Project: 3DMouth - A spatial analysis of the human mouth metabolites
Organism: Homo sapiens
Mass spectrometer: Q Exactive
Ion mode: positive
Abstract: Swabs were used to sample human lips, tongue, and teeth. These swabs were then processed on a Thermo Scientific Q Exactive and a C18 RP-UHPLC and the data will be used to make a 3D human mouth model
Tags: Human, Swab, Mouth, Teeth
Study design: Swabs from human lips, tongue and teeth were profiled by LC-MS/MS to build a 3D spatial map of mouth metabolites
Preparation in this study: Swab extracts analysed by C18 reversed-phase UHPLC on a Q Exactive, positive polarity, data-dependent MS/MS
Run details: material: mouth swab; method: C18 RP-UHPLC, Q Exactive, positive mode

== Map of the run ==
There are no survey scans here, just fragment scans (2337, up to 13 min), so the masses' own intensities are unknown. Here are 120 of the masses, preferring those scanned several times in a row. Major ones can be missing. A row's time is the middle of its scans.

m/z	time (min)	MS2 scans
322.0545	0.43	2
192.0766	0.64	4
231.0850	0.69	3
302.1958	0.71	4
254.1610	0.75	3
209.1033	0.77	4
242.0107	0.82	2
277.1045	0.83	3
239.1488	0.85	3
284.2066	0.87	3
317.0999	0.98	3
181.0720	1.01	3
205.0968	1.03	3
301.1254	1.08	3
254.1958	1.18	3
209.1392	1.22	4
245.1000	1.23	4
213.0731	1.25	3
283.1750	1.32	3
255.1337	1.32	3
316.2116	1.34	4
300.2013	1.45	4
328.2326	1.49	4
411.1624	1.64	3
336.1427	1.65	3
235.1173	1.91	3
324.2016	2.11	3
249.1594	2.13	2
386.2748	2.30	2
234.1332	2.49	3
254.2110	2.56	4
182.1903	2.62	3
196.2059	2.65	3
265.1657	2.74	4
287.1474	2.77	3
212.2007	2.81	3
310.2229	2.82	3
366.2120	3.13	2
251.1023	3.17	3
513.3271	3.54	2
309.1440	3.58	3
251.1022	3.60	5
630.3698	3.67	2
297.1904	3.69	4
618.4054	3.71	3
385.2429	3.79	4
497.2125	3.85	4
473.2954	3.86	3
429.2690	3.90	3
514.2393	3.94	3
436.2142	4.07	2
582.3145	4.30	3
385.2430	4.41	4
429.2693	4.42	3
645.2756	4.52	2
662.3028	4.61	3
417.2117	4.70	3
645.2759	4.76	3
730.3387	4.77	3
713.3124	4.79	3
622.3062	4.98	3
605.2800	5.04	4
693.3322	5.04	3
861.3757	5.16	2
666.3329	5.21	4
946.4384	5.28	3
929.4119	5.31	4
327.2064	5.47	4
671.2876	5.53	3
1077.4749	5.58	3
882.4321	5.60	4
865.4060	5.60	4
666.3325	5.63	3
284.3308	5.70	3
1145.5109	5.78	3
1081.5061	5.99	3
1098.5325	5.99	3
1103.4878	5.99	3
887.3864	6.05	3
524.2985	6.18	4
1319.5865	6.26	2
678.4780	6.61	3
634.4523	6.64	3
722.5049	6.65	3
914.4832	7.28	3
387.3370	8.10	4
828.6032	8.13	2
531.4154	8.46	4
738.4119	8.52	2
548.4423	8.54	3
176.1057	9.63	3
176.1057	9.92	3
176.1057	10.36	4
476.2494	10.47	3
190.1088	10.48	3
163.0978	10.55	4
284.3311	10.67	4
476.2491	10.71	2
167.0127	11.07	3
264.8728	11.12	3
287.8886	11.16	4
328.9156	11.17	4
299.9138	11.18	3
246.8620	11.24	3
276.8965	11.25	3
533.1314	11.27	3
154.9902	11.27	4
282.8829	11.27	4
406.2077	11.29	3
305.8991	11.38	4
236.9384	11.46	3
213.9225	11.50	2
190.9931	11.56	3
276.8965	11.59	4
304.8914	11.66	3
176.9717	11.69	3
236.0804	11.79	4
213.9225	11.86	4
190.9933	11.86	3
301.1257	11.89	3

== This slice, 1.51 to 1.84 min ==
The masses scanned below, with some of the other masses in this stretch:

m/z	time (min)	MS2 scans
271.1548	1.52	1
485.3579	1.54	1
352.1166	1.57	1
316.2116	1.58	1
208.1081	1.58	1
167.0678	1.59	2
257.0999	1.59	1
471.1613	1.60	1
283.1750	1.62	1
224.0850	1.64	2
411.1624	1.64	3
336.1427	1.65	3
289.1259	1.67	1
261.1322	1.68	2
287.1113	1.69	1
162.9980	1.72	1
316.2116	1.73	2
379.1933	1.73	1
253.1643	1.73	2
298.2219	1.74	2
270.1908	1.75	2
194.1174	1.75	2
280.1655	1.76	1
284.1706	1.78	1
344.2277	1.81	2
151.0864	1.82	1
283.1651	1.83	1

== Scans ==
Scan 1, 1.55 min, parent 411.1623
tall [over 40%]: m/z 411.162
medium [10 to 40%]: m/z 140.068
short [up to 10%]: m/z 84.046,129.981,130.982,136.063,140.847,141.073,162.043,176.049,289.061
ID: Ion formula C18H28NaO9+; adduct and structure open. This ion alone may not settle the call.

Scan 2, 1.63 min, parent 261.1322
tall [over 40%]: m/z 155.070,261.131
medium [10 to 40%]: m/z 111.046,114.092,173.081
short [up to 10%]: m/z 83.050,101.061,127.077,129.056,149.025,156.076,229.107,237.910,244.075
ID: Reads as magnesium adduct ion (MgC12H19N3O2+). (p = 0.65)

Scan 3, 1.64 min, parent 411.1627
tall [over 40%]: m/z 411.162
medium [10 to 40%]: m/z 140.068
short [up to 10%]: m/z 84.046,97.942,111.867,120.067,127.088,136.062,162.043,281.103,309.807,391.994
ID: Likely formula C16H22N6O7 ([M+H]+, ion C16H23N6O7+). A better scan would help confirm this. (p = 0.74).
Peak assignments:
m/z 120.067 C4H10NO3+
m/z 127.088 C6H11N2O+
m/z 162.043 C8H6N2O2+•
m/z 411.162 precursor

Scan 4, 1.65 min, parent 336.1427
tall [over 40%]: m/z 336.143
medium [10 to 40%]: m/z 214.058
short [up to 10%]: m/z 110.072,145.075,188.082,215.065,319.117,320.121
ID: Likely formula C16H19N5O2 ([M+Na]+, ion C16H19N5NaO2+). (p = 0.82).
Peak assignments:
m/z 110.072 C5H8N3+
m/z 145.075 C9H9N2+ loss of C7H10N3NaO2
m/z 188.082 C10H10N3O+ loss of C6H9N2NaO
m/z 214.058 C9H9N3NaO2+ loss of C7H10N2
m/z 319.117 C16H16N4NaO2+ loss of NH3
m/z 336.143 precursor

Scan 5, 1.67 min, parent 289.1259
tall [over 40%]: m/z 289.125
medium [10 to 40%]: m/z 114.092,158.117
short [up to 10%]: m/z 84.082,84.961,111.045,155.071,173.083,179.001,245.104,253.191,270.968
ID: Ion formula C11H22NaO7+; adduct and structure open. This ion alone may not settle the call.

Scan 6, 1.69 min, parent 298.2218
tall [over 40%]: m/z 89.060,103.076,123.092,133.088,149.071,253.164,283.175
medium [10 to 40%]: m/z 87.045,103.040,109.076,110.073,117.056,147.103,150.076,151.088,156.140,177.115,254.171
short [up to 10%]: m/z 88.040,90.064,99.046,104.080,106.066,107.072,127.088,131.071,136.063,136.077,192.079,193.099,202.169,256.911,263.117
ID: Best ion formula, uncertain: C13H32NO6+. A better scan would help confirm this.

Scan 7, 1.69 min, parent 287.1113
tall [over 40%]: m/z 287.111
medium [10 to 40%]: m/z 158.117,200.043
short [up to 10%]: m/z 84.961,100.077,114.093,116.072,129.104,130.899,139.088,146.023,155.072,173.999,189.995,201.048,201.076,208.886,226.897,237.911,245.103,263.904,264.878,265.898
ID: Likely formula C12H16N4O3 ([M+Na]+, ion C12H16N4NaO3+). This ion alone may not settle the call. (p = 0.79).
Peak assignments:
m/z 100.077 C5H10NO+ loss of C7H6N3NaO2
m/z 116.072 C5H10NO2+ loss of C7H6N3NaO
m/z 129.104 C6H13N2O+ loss of C6H3N2NaO2
m/z 200.043 C8H7N3NaO2+ loss of C4H9NO
m/z 245.103 C12H13N4O2+
m/z 287.111 precursor

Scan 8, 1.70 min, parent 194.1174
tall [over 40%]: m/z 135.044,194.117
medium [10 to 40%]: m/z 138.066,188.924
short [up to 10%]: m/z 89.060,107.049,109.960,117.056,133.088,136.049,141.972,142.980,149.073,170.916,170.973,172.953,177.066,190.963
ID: Ion formula C11H16NO2+; adduct and structure open. A better scan would help confirm this. (p = 0.94).
Peak assignments:
m/z 107.049 C7H7O+ loss of C4H9NO
m/z 135.044 C8H7O2+ loss of C3H9N
m/z 194.117 precursor

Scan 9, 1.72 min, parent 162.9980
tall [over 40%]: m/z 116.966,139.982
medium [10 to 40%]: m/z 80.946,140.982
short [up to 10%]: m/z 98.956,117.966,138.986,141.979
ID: Likely inorganic or metal-containing ion. (p = 0.80)

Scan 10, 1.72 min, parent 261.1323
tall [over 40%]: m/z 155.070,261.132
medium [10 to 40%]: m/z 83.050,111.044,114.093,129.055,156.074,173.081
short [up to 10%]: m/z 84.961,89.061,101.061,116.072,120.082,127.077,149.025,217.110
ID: Reads as magnesium adduct ion (MgC12H19N3O2+). (p = 0.65)

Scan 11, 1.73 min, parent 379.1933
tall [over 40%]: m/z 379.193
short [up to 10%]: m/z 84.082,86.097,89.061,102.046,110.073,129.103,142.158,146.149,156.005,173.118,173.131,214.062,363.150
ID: Low-mass fragments fit 142.158 C9H20N+, 129.103 C6H13N2O+, 86.097 C5H12N+, 84.082 C5H10N+. Often a marker: 86.097 (leucine or isoleucine immonium), 84.082 (lysine or pipecolate immonium); isomers are possible.

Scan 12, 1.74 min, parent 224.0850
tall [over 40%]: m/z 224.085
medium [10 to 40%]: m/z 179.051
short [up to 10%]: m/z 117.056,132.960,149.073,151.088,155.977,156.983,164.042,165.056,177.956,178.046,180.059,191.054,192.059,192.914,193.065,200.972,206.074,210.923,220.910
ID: Reads as calcium adduct ion (CaC8H21O2Cl+). (p = 0.52)

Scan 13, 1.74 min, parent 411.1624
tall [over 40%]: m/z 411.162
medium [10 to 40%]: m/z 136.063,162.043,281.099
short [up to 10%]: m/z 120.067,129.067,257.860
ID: Likely formula C16H22N6O7 ([M+H]+, ion C16H23N6O7+). (p = 0.81).
Candidates for C16H22N6O7 [M+H]+, with the chance of each:
CCC1OC(n2cnc3c(NC(=O)NC(C(=O)O)C(C)O)ncnc32)C(O)C1O (in silico), p=0.13
something else, p=0.87
Peak assignments:
m/z 129.067 C5H9N2O2+
m/z 136.063 C7H8N2O+•
m/z 162.043 C8H6N2O2+•
m/z 281.099 C10H13N6O4+ loss of C6H10O3
m/z 411.162 precursor

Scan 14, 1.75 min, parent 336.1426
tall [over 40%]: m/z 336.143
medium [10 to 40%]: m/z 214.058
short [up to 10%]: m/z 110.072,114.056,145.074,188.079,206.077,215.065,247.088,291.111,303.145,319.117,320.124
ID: Likely formula C16H19N5O2 ([M+Na]+, ion C16H19N5NaO2+). (p = 0.80).
Peak assignments:
m/z 110.072 C5H8N3+
m/z 145.074 C7H10N2Na+ loss of C9H9N3O2
m/z 188.079 C8H11N3NaO+ loss of C8H8N2O
m/z 206.077 C7H11N4NaO2+•
m/z 214.058 C9H9N3NaO2+ loss of C7H10N2
m/z 319.117 C16H16N4NaO2+ loss of NH3
m/z 336.143 precursor

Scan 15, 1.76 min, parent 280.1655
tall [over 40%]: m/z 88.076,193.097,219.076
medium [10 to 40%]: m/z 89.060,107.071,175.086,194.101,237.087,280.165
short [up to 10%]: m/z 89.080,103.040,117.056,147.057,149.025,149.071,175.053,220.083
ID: Best ion formula, uncertain: C14H22N3O3+. (p = 0.52).
Peak assignments:
m/z 88.076 C4H10NO+ loss of C10H12N2O2
m/z 107.071 C4H11O3+ loss of C10H11N3
m/z 149.071 C8H9N2O+ loss of C6H13NO2
m/z 175.086 C10H11N2O+ loss of C4H11NO2
m/z 193.097 C10H13N2O2+ loss of C4H9NO
m/z 280.165 precursor

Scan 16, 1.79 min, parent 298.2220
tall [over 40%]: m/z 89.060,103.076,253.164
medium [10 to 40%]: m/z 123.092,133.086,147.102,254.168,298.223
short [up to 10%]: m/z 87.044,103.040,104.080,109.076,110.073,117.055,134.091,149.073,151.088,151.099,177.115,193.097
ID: Best ion formula, uncertain: C13H32NO6+. (p = 0.57).
Peak assignments:
m/z 87.044 C4H7O2+
m/z 89.060 C4H9O2+
m/z 103.076 C5H11O2+
m/z 117.055 C5H9O3+
m/z 147.102 C7H15O3+
m/z 253.164 C11H25O6+ loss of C2H7N
m/z 298.223 precursor

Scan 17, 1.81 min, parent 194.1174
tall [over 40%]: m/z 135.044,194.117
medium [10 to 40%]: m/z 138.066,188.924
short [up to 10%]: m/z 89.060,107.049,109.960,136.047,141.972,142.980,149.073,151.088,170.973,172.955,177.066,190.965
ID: Ion formula C11H16NO2+; adduct and structure open. A better scan would help confirm this. (p = 0.96).
Peak assignments:
m/z 107.049 C7H7O+ loss of C4H9NO
m/z 135.044 C8H7O2+ loss of C3H9N
m/z 194.117 precursor

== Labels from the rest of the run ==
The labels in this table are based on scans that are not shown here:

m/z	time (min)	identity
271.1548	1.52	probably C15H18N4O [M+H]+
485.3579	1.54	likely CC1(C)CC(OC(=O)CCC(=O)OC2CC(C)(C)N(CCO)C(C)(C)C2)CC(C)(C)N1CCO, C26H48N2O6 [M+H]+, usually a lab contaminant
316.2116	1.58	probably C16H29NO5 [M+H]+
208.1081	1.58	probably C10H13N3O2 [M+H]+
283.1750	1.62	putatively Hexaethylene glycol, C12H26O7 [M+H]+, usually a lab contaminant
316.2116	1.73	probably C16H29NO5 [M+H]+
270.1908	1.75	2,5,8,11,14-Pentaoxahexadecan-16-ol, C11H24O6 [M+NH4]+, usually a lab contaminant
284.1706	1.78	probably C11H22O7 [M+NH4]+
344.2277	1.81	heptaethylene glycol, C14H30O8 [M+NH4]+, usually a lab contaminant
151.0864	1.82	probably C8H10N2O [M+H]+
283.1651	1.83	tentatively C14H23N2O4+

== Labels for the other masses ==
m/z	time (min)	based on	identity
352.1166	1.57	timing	probably [M+K]+ of the molecule that gives 336.1427 (C16H19N5O2)
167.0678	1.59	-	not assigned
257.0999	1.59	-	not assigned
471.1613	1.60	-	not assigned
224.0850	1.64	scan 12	probably a calcium adduct ion
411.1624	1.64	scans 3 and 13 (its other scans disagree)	probably C16H22N6O7 [M+H]+
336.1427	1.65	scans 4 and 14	probably C16H19N5O2 [M+Na]+
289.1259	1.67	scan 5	probably C11H22NaO7+
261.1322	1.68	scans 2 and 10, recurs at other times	probably a magnesium adduct ion (perhaps background, or a peak's tail)
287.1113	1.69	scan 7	probably C12H16N4O3 [M+Na]+
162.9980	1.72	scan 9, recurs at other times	probably an inorganic or metal-containing ion (perhaps background, or a peak's tail)
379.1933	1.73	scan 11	not assigned
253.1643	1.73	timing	probably [M+H]+ of the molecule that gives 270.1908 (2,5,8,11,14-Pentaoxahexadecan-16-ol), usually a lab contaminant
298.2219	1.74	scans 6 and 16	tentatively C13H32NO6+, in a PEG-type series, so probably a contaminant
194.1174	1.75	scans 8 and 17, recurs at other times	probably C11H16NO2+ (perhaps background, or a peak's tail)
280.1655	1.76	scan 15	tentatively C14H22N3O3+

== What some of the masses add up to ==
- At 1.65 min, 2 masses probably come from one molecule, C16H19N5O2: 336.1427 [M+Na]+ and 352.1166 [M+K]+.
- At 1.75 min, 2 masses probably come from one molecule, 2,5,8,11,14-Pentaoxahexadecan-16-ol (C11H24O6), usually a lab contaminant: 270.1908 [M+NH4]+ and 253.1643 [M+H]+.